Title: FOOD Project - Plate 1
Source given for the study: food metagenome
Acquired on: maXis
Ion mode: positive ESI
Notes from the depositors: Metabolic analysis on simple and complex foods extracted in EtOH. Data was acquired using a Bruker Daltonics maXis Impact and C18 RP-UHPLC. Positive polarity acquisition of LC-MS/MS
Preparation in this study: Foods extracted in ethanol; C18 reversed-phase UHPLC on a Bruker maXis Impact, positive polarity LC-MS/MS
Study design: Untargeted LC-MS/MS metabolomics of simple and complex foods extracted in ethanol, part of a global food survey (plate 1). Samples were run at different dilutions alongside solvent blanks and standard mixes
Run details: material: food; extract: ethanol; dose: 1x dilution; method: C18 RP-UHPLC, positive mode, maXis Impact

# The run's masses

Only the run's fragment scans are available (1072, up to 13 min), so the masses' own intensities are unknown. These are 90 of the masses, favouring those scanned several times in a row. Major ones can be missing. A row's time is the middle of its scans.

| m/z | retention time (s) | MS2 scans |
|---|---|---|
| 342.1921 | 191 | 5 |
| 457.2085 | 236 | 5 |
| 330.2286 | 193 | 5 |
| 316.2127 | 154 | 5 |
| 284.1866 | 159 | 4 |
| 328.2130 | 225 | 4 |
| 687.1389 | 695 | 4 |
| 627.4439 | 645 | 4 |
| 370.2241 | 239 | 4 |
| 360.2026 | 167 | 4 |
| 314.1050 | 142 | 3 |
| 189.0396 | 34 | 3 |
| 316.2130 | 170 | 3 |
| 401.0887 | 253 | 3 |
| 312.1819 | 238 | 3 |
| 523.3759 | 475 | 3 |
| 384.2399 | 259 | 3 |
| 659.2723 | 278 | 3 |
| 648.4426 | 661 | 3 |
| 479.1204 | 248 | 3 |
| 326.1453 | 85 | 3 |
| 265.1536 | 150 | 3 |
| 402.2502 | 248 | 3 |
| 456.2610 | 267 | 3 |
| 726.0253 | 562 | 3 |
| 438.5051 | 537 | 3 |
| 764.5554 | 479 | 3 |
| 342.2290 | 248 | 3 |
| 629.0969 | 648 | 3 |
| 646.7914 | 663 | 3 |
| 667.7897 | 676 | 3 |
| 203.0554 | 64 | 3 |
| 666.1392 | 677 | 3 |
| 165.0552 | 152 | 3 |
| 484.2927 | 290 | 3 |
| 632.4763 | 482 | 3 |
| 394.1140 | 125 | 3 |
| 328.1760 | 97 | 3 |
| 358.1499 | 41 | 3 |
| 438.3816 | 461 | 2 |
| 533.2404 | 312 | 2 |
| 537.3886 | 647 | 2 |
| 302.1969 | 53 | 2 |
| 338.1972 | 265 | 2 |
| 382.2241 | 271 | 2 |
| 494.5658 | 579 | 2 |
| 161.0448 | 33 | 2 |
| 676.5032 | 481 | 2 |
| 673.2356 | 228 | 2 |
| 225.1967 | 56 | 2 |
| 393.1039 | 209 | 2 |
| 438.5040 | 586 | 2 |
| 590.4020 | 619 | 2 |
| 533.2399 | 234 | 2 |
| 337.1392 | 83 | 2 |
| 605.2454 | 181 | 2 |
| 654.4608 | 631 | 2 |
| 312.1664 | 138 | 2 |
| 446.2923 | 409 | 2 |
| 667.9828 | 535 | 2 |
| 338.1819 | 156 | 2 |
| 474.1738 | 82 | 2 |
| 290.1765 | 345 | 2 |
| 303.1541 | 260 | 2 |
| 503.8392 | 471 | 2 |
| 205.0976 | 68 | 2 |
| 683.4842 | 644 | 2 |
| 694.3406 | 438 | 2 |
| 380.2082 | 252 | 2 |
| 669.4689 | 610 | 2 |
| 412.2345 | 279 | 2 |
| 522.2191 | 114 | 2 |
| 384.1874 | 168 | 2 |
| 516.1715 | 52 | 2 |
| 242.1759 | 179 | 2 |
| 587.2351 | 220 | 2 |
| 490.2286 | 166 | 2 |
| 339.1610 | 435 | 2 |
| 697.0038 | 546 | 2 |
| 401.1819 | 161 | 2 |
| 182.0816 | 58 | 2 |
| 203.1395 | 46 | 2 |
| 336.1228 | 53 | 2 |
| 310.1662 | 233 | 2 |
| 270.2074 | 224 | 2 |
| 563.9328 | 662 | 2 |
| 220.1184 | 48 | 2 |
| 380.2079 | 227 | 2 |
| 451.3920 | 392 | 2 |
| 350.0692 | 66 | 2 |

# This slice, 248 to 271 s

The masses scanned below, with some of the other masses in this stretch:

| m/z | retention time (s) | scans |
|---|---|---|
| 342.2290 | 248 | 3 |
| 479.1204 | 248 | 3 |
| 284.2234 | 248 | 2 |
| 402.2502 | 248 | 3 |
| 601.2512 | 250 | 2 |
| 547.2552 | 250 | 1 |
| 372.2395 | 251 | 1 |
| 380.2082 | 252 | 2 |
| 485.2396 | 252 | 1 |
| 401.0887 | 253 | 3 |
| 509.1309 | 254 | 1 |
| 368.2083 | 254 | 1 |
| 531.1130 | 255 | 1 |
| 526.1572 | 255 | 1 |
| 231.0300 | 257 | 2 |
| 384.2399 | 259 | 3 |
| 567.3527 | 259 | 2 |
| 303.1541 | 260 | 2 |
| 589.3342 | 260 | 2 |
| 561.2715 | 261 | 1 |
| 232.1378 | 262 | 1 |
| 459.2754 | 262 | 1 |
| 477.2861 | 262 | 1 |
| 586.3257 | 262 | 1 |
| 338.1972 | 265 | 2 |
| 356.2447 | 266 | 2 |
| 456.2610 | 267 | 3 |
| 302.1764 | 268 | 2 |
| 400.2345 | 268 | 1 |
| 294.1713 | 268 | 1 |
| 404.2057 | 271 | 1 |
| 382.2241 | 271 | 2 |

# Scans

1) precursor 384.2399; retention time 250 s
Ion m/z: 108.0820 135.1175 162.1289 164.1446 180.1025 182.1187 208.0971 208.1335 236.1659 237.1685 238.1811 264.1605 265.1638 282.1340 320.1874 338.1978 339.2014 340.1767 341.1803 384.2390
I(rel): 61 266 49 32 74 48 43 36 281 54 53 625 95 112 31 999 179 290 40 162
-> Ion formula probably C20H34NO6+. Estimated probability 0.54.
Annotated peaks:
m/z 108.0820 C7H10N+
m/z 135.1175 C10H15+
m/z 162.1289 C11H16N+
m/z 180.1025 C10H14NO2+
m/z 182.1187 C10H16NO2+
m/z 208.0971 C11H14NO3+
m/z 236.1659 C14H22NO2+
m/z 238.1811 C14H24NO2+
m/z 264.1605 C15H22NO3+
m/z 282.1340 C14H20NO5+
m/z 338.1978 C18H28NO5+
m/z 340.1767 C17H26NO6+
m/z 384.2390 C20H34NO6+ precursor

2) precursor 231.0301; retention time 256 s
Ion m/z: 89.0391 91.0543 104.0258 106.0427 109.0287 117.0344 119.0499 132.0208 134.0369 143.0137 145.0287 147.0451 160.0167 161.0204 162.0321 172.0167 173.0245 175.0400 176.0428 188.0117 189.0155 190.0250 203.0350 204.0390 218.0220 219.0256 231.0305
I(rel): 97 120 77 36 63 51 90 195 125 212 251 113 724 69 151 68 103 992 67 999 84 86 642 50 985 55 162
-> The ion is C12H7O5+. Estimated probability 0.95.
Annotated peaks:
m/z 117.0344 C8H5O+
m/z 145.0287 C9H5O2+
m/z 147.0451 C9H7O2+
m/z 162.0321 C9H6O3+•
m/z 175.0400 C10H7O3+
m/z 203.0350 C11H7O4+
m/z 218.0220 C11H6O5+•
m/z 231.0305 C12H7O5+ precursor

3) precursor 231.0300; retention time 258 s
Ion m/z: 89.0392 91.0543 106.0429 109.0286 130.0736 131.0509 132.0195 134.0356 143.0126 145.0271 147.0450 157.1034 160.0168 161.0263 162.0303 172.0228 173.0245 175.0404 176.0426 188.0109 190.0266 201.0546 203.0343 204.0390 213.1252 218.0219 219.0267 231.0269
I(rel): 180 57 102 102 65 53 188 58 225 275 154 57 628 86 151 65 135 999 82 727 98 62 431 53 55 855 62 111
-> The ion is C12H7O5+. Estimated probability 0.95.
Annotated peaks:
m/z 147.0450 C9H7O2+
m/z 175.0404 C10H7O3+
m/z 203.0343 C11H7O4+
m/z 218.0219 C11H6O5+•

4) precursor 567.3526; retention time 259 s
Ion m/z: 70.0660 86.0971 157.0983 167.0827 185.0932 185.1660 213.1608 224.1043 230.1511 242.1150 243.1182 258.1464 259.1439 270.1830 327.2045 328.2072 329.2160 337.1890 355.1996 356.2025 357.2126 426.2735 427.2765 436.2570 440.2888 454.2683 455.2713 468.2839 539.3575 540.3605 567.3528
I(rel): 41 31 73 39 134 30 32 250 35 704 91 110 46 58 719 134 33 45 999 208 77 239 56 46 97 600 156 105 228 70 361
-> Ion C27H47N6O7+, likely [M+H]+ of C27H46N6O7; structure open. Estimated probability 1.00. Likely class: Carboxylic acids and derivatives.
Ranked candidates for C27H46N6O7 [M+H]+:
Cyclo(glycylleucylvalylleucylprolylseryl), CC(C)CC1N=C(O)C(C(C)C)N=C(O)C(CC(C)C)N=C(O)CN=C(O)C(CO)N=C(O)C2CCCN2C1=O, p=0.09
CCC(C)C1NC(=O)CNC(=O)C(CO)NC(=O)C2CCCN2C(=O)C(C(C)CC)NC(=O)C(C(C)C)NC1=O (in silico), p=0.06
something else, p=0.85
Annotated peaks:
m/z 70.0660 C4H8N+
m/z 157.0983 C7H13N2O2+
m/z 185.0932 C8H13N2O3+
m/z 224.1043 C10H14N3O3+
m/z 242.1150 C10H16N3O4+
m/z 258.1464 C11H20N3O4+
m/z 270.1830 C13H24N3O3+
m/z 327.2045 C15H27N4O4+
m/z 337.1890 C16H25N4O4+
m/z 355.1996 C16H27N4O5+
m/z 426.2735 C20H36N5O5+
m/z 436.2570 C21H34N5O5+
m/z 440.2888 C21H38N5O5+
m/z 454.2683 C21H36N5O6+
m/z 468.2839 C22H38N5O6+
m/z 539.3575 C26H47N6O6+
m/z 567.3528 C27H47N6O7+ precursor

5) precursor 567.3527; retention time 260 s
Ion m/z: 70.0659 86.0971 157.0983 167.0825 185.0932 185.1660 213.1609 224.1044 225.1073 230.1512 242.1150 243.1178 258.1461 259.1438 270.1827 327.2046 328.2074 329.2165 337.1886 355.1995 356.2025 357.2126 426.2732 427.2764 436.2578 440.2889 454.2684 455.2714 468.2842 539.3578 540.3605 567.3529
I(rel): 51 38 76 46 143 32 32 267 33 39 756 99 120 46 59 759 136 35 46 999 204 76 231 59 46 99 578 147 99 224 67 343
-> Ion C27H47N6O7+, likely [M+H]+ of C27H46N6O7; structure open. Estimated probability 1.00. Likely class: Carboxylic acids and derivatives.
Ranked candidates for C27H46N6O7 [M+H]+:
Cyclo(glycylleucylvalylleucylprolylseryl), CC(C)CC1N=C(O)C(C(C)C)N=C(O)C(CC(C)C)N=C(O)CN=C(O)C(CO)N=C(O)C2CCCN2C1=O, p=0.09
CCC(C)C1NC(=O)CNC(=O)C(CO)NC(=O)C2CCCN2C(=O)C(C(C)CC)NC(=O)C(C(C)C)NC1=O (in silico), p=0.06
something else, p=0.85
Annotated peaks:
m/z 70.0659 C4H8N+
m/z 157.0983 C7H13N2O2+
m/z 167.0825 C8H11N2O2+
m/z 185.0932 C8H13N2O3+
m/z 224.1044 C10H14N3O3+
m/z 242.1150 C10H16N3O4+
m/z 258.1461 C11H20N3O4+
m/z 270.1827 C13H24N3O3+
m/z 327.2046 C15H27N4O4+
m/z 337.1886 C16H25N4O4+
m/z 355.1995 C16H27N4O5+
m/z 426.2732 C20H36N5O5+
m/z 436.2578 C21H34N5O5+
m/z 440.2889 C21H38N5O5+
m/z 454.2684 C21H36N5O6+
m/z 468.2842 C22H38N5O6+
m/z 539.3578 C26H47N6O6+
m/z 567.3529 C27H47N6O7+ precursor

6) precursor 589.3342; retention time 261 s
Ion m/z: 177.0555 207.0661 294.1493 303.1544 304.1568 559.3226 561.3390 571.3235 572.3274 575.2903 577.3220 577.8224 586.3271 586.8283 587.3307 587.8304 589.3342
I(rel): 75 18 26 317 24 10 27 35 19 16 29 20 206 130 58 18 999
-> Elutes with scan 4, and the two masses fit one molecule, C27H46N6O7, as [M+H]+ there and [M+Na]+ here. That would make the ion C27H46N6NaO7+.
Annotated peaks:
m/z 177.0555 C10H9O3+
m/z 561.3390 C26H46N6NaO6+
m/z 571.3235 C27H44N6NaO6+

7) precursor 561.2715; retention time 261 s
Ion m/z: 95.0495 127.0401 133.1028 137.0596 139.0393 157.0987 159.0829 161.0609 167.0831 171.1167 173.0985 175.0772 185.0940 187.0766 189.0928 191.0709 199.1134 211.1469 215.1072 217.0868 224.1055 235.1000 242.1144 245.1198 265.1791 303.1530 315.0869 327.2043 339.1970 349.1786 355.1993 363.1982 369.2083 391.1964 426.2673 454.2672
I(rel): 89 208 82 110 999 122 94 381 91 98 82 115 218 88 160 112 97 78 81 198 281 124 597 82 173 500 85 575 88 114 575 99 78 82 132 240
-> Ion formula probably C30H41O10+. Estimated probability 0.53.
Annotated peaks:
m/z 95.0495 C6H7O+
m/z 127.0401 C6H7O3+
m/z 133.1028 C10H13+
m/z 137.0596 C8H9O2+
m/z 139.0393 C7H7O3+
m/z 161.0609 C10H9O2+
m/z 171.1167 C13H15+
m/z 175.0772 C11H11O2+
m/z 187.0766 C12H11O2+
m/z 189.0928 C12H13O2+
m/z 191.0709 C11H11O3+
m/z 199.1134 C14H15O+
m/z 215.1072 C14H15O2+
m/z 217.0868 C13H13O3+
m/z 224.1055 C12H16O4+•
m/z 242.1144 C12H18O5+•
m/z 245.1198 C15H17O3+
m/z 265.1791 C16H25O3+
m/z 315.0869 C17H15O6+
m/z 327.2043 C14H31O8+
m/z 339.1970 C22H27O3+
m/z 355.1993 C15H31O9+
m/z 363.1982 C24H27O3+
m/z 369.2083 C23H29O4+
m/z 391.1964 C18H31O9+

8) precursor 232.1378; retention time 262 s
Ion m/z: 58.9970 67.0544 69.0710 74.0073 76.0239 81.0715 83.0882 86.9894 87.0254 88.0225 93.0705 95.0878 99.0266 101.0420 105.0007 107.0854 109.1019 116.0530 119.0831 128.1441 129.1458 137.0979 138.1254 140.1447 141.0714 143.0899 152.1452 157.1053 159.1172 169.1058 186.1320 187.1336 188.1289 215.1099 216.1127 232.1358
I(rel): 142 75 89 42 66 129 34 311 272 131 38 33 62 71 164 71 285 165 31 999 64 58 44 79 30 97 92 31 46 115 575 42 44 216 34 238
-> The ion is C11H22NO2S+. Estimated probability 1.00. Likely class: Carboxylic acids and derivatives.
Annotated peaks:
m/z 67.0544 C5H7+
m/z 69.0710 C5H9+
m/z 74.0073 C2H4NS+
m/z 86.9894 C3H3OS+
m/z 88.0225 C3H6NS+
m/z 99.0266 C5H7S+
m/z 101.0420 C5H9S+
m/z 105.0007 C3H5O2S+
m/z 107.0854 C8H11+
m/z 109.1019 C8H13+
m/z 116.0530 C5H10NS+
m/z 128.1441 C8H18N+
m/z 140.1447 C9H18N+
m/z 143.0899 C8H15S+
m/z 152.1452 C10H18N+
m/z 169.1058 C10H17S+
m/z 186.1320 C10H20NS+
m/z 215.1099 C11H19O2S+
m/z 232.1358 C11H22NO2S+ precursor

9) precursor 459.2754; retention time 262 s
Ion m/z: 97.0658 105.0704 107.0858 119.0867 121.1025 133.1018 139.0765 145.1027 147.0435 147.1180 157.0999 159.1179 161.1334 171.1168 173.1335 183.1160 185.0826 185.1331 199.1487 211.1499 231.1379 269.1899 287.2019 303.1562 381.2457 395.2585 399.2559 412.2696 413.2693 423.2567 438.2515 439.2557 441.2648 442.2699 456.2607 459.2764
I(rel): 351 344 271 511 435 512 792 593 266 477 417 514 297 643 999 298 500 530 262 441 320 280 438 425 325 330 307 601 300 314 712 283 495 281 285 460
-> Ion formula probably C27H39O6+. Estimated probability 0.83.
Annotated peaks:
m/z 97.0658 C6H9O+
m/z 105.0704 C8H9+
m/z 107.0858 C8H11+
m/z 119.0867 C9H11+
m/z 121.1025 C9H13+
m/z 133.1018 C10H13+
m/z 139.0765 C8H11O2+
m/z 145.1027 C11H13+
m/z 147.1180 C11H15+
m/z 159.1179 C12H15+
m/z 161.1334 C12H17+
m/z 171.1168 C13H15+
m/z 173.1335 C13H17+
m/z 185.0826 C9H13O4+
m/z 185.1331 C14H17+
m/z 199.1487 C15H19+
m/z 211.1499 C16H19+
m/z 231.1379 C15H19O2+
m/z 269.1899 C19H25O+
m/z 287.2019 C19H27O2+
m/z 381.2457 C25H33O3+
m/z 395.2585 C26H35O3+
m/z 399.2559 C25H35O4+
m/z 413.2693 C26H37O4+
m/z 423.2567 C27H35O4+
m/z 441.2648 C27H37O5+
m/z 459.2764 C27H39O6+ precursor

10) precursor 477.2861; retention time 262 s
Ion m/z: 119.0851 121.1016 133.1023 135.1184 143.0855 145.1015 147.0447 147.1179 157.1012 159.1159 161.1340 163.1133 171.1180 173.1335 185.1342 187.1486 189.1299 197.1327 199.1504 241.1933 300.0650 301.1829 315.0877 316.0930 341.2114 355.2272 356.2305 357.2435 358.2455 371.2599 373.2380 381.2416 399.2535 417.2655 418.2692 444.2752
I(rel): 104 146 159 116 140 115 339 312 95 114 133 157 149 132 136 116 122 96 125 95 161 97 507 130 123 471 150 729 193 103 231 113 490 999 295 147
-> Ion formula probably C27H41O7+. Estimated probability 0.53.
Ranked candidates for C27H40O7 [M+H]+:
CC(=O)OC1CC2(C)C(CCC2C2(C)OCCO2)C2CC3OC34CC3(CCC4(C)C12)OCCO3, p=0.15
CC(=O)OCC(OC(C)=O)C1(O)CCC2C3CC=C4CC(OC(C)=O)CCC4(C)C3CCC21C, p=0.07
something else, p=0.78
Annotated peaks:
m/z 119.0851 C9H11+
m/z 121.1016 C9H13+
m/z 133.1023 C10H13+
m/z 135.1184 C10H15+
m/z 143.0855 C11H11+
m/z 145.1015 C11H13+
m/z 147.0447 C9H7O2+
m/z 147.1179 C11H15+
m/z 157.1012 C12H13+
m/z 161.1340 C12H17+
m/z 163.1133 C11H15O+
m/z 171.1180 C13H15+
m/z 173.1335 C13H17+
m/z 185.1342 C14H17+
m/z 187.1486 C14H19+
m/z 197.1327 C15H17+
m/z 199.1504 C15H19+
m/z 301.1829 C19H25O3+
m/z 341.2114 C22H29O3+
m/z 355.2272 C23H31O3+
m/z 357.2435 C23H33O3+
m/z 371.2599 C24H35O3+
m/z 373.2380 C23H33O4+
m/z 381.2416 C25H33O3+
m/z 399.2535 C25H35O4+
m/z 417.2655 C25H37O5+

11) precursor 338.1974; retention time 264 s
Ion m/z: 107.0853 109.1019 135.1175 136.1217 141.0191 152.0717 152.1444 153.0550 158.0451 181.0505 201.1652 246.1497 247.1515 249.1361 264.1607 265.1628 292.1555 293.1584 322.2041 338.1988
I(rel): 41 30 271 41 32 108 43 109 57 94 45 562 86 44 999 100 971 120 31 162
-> Ion formula probably C18H28NO5+. The call may need more than this one scan. Estimated probability 0.66.
Annotated peaks:
m/z 107.0853 C8H11+
m/z 135.1175 C10H15+
m/z 152.0717 C8H10NO2+
m/z 152.1444 C10H18N+
m/z 153.0550 C8H9O3+
m/z 158.0451 C6H8NO4+
m/z 181.0505 C9H9O4+
m/z 201.1652 C15H21+
m/z 246.1497 C15H20NO2+
m/z 264.1607 C15H22NO3+
m/z 292.1555 C16H22NO4+
m/z 338.1988 C18H28NO5+ precursor

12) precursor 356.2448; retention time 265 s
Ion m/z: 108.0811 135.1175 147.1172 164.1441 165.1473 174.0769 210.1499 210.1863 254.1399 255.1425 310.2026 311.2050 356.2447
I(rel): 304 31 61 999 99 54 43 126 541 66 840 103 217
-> Ion C19H34NO5+, likely [M+H]+ of C19H33NO5; structure open. Estimated probability 0.94.
Annotated peaks:
m/z 108.0811 C7H10N+
m/z 147.1172 C11H15+
m/z 164.1441 C11H18N+
m/z 174.0769 C7H12NO4+
m/z 210.1499 C12H20NO2+
m/z 210.1863 C13H24NO+
m/z 254.1399 C13H20NO4+
m/z 310.2026 C17H28NO4+
m/z 356.2447 C19H34NO5+ precursor

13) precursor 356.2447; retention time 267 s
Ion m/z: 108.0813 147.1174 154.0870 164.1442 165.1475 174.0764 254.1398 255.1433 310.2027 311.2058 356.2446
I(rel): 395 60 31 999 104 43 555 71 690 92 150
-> Ion C19H34NO5+, likely [M+H]+ of C19H33NO5; structure open. Estimated probability 0.94.
Annotated peaks:
m/z 108.0813 C7H10N+
m/z 147.1174 C11H15+
m/z 164.1442 C11H18N+
m/z 174.0764 C7H12NO4+
m/z 254.1398 C13H20NO4+
m/z 310.2027 C17H28NO4+
m/z 356.2446 C19H34NO5+ precursor

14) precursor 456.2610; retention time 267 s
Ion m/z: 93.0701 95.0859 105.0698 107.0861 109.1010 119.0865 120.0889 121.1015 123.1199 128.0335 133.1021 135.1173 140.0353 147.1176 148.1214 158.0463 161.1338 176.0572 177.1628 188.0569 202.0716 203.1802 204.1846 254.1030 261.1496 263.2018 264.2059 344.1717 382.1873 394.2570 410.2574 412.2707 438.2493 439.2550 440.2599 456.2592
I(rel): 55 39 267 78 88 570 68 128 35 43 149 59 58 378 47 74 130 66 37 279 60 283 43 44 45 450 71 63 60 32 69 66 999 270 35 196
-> Ion formula probably C23H38NO8+. Estimated probability 0.57.
Annotated peaks:
m/z 93.0701 C7H9+
m/z 105.0698 C8H9+
m/z 107.0861 C8H11+
m/z 109.1010 C8H13+
m/z 119.0865 C9H11+
m/z 121.1015 C9H13+
m/z 133.1021 C10H13+
m/z 135.1173 C10H15+
m/z 140.0353 C6H6NO3+
m/z 147.1176 C11H15+
m/z 158.0463 C6H8NO4+
m/z 161.1338 C12H17+
m/z 176.0572 C6H10NO5+
m/z 188.0569 C7H10NO5+
m/z 202.0716 C8H12NO5+
m/z 203.1802 C15H23+
m/z 254.1030 C12H16NO5+
m/z 261.1496 C16H21O3+
m/z 263.2018 C17H27O2+
m/z 344.1717 C16H26NO7+
m/z 382.1873 C19H28NO7+
m/z 410.2574 C22H36NO6+
m/z 412.2707 C22H38NO6+
m/z 438.2493 C23H36NO7+
m/z 456.2592 C23H38NO8+ precursor

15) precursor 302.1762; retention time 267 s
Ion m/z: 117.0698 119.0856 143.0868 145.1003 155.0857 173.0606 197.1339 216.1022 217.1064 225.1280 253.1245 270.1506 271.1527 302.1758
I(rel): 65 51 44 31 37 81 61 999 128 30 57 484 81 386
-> [M+H]+ of Spirotetramat BYI08330-enol (C18H23NO3); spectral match. COC1CCC2(CC1)NC(=O)C(c1cc(C)ccc1C)=C2O.
Annotated peaks:
m/z 117.0698 C9H9+
m/z 119.0856 C9H11+
m/z 143.0868 C11H11+
m/z 155.0857 C12H11+
m/z 173.0606 C11H9O2+
m/z 197.1339 C15H17+
m/z 216.1022 C13H14NO2+
m/z 225.1280 C16H17O+
m/z 253.1245 C17H17O2+
m/z 270.1506 C17H20NO2+
m/z 302.1758 C18H24NO3+ precursor

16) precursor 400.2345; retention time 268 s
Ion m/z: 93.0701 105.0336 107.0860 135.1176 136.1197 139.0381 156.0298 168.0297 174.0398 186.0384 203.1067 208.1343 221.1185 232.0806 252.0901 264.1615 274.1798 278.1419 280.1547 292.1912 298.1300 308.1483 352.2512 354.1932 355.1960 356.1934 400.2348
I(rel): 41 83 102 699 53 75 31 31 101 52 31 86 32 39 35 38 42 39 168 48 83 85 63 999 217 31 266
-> Ion formula probably C20H34NO7+. Another ion of the same compound would help confirm this. Estimated probability 0.83.
Annotated peaks:
m/z 93.0701 C7H9+
m/z 105.0336 C7H5O+
m/z 107.0860 C8H11+
m/z 135.1176 C10H15+
m/z 174.0398 C6H8NO5+
m/z 208.1343 C12H18NO2+
m/z 274.1798 C17H24NO2+
m/z 280.1547 C15H22NO4+
m/z 292.1912 C17H26NO3+
m/z 298.1300 C14H20NO6+
m/z 354.1932 C18H28NO6+
m/z 400.2348 C20H34NO7+ precursor

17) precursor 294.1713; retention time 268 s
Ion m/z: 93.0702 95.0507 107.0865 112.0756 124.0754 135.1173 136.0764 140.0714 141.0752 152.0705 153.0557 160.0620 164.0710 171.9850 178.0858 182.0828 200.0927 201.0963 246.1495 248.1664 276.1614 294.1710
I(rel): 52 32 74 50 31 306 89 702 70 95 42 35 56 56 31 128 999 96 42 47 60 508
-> The ion is C16H24NO4+. Estimated probability 0.91.
Annotated peaks:
m/z 93.0702 C7H9+
m/z 107.0865 C8H11+
m/z 112.0756 C6H10NO+
m/z 135.1173 C10H15+
m/z 136.0764 C8H10NO+
m/z 140.0714 C7H10NO2+
m/z 152.0705 C8H10NO2+
m/z 153.0557 C8H9O3+
m/z 164.0710 C9H10NO2+
m/z 182.0828 C9H12NO3+
m/z 200.0927 C9H14NO4+
m/z 246.1495 C15H20NO2+
m/z 248.1664 C15H22NO2+
m/z 276.1614 C16H22NO3+
m/z 294.1710 C16H24NO4+ precursor

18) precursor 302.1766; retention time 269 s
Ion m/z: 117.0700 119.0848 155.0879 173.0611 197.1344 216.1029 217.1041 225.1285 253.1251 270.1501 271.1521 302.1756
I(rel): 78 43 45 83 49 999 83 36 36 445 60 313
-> [M+H]+ of Spirotetramat BYI08330-enol (C18H23NO3); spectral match. COC1CCC2(CC1)NC(=O)C(c1cc(C)ccc1C)=C2O.
Annotated peaks:
m/z 117.0700 C9H9+
m/z 173.0611 C11H9O2+
m/z 197.1344 C15H17+
m/z 216.1029 C13H14NO2+
m/z 225.1285 C16H17O+
m/z 253.1251 C17H17O2+
m/z 270.1501 C17H20NO2+
m/z 302.1756 C18H24NO3+ precursor

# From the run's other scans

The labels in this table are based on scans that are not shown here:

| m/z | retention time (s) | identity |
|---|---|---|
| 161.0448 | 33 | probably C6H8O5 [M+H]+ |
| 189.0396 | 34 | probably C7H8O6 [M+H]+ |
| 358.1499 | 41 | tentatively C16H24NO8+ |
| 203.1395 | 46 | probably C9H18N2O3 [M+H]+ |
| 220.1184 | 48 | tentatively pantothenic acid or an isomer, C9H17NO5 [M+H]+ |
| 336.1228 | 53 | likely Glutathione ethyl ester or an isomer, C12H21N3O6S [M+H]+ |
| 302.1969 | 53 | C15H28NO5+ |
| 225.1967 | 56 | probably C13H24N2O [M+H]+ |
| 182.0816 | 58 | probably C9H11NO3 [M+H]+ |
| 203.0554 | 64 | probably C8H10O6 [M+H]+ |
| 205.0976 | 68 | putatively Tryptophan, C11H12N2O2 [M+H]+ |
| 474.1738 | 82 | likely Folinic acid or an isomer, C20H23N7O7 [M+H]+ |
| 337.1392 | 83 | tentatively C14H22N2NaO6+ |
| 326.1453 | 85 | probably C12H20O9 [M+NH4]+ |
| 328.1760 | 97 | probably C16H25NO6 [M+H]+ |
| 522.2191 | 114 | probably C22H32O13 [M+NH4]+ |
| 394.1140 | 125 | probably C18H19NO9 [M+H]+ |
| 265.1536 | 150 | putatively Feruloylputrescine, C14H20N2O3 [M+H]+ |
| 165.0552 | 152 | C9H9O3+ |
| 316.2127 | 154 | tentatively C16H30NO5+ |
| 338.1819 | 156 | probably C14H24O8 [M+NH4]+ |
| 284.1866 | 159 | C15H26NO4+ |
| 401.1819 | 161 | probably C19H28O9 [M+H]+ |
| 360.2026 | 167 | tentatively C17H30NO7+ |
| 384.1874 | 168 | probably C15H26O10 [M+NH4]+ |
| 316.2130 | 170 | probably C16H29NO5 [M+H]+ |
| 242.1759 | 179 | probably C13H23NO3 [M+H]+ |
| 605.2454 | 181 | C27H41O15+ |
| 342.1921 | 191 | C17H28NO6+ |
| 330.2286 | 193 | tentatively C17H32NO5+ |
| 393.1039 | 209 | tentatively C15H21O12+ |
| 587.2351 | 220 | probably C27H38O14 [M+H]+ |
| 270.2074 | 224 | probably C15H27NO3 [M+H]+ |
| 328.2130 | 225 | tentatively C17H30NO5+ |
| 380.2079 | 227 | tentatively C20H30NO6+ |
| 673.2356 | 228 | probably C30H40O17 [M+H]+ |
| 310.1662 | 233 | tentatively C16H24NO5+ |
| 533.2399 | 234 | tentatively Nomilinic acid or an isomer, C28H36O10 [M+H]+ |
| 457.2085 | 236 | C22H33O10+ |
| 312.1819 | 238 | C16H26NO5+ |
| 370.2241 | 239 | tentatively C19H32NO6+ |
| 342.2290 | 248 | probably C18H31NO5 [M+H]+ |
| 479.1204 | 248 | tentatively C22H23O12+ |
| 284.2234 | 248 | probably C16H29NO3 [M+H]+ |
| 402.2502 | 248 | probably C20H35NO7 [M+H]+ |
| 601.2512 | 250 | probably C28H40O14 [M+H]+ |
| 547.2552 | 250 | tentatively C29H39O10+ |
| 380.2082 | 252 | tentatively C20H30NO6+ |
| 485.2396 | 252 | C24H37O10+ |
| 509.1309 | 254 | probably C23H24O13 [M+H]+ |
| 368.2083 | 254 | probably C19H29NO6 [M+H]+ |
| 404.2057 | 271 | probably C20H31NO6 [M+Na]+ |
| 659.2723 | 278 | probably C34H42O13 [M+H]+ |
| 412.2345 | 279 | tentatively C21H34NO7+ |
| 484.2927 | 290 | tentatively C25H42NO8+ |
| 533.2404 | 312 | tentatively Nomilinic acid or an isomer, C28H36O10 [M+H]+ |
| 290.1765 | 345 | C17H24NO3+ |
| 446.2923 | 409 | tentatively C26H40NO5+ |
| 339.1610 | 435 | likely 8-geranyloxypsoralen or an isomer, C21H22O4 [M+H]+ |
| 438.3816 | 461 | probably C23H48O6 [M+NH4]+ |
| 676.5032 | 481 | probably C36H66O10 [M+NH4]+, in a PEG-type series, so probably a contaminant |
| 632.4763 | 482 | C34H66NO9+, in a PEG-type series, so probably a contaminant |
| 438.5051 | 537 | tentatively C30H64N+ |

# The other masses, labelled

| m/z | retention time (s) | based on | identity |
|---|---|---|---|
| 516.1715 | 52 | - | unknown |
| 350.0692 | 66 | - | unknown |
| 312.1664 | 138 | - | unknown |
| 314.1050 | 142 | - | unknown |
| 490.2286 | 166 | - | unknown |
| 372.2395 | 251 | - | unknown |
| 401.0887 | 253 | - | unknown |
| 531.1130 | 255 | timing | probably [M+Na]+ of the molecule that gives 509.1309 (C23H24O13) |
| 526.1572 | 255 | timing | probably [M+NH4]+ of the molecule that gives 509.1309 (C23H24O13) |
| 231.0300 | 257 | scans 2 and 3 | C12H7O5+ |
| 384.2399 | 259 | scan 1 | tentatively C20H34NO6+ |
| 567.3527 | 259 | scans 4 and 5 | probably C27H46N6O7 [M+H]+ |
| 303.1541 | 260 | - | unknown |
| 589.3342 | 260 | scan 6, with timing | probably [M+Na]+ of the molecule that gives 567.3527 (C27H46N6O7) |
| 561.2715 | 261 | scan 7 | tentatively C30H41O10+ |
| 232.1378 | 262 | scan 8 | C11H22NO2S+ |
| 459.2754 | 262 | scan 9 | tentatively C27H39O6+ |
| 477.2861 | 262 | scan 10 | tentatively C27H41O7+ |
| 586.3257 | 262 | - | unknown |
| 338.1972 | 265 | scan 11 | tentatively C18H28NO5+ |
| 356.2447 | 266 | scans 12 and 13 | probably C19H33NO5 [M+H]+ |
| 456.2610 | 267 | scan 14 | tentatively C23H38NO8+ |
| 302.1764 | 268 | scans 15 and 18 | putatively Spirotetramat BYI08330-enol, C18H23NO3 [M+H]+ |
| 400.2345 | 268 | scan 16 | tentatively C20H34NO7+ |
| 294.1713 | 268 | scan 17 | C16H24NO4+ |
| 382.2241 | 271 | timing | probably [M+H]+ of the molecule that gives 404.2057 (C20H31NO6) |
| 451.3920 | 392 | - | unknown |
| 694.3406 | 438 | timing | probably [2M+NH4]+ of the molecule that gives 339.1610 (likely 8-geranyloxypsoralen or an isomer) |
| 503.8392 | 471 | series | likely a PEG-type polymer or detergent, one of a series 44.026 Da apart in neutral mass |
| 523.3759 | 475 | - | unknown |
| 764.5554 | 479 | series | likely a PEG-type polymer or detergent, one of a series 44.026 Da apart in neutral mass |
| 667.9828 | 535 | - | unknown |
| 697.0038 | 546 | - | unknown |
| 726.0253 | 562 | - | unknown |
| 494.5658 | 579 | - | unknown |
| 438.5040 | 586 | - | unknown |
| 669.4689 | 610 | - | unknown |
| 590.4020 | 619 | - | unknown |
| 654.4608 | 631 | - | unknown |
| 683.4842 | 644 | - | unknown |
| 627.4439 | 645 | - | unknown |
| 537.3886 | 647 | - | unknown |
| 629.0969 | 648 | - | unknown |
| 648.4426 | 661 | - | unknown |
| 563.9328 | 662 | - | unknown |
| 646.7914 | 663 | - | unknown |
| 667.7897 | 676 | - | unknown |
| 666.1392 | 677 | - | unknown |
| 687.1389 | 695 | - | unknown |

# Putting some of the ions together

- At 254 s, 3 masses probably come from one molecule, C23H24O13: 509.1309 [M+H]+, 531.1130 [M+Na]+ and 526.1572 [M+NH4]+.
- At 259 s, 2 masses probably come from one molecule, C27H46N6O7: 567.3527 [M+H]+ and 589.3342 [M+Na]+.
- At 271 s, 2 masses probably come from one molecule, C20H31NO6: 404.2057 [M+Na]+ and 382.2241 [M+H]+.
- At 435 s, 2 masses probably come from one molecule, likely 8-geranyloxypsoralen or an isomer (C21H22O4): 339.1610 [M+H]+ and 694.3406 [2M+NH4]+.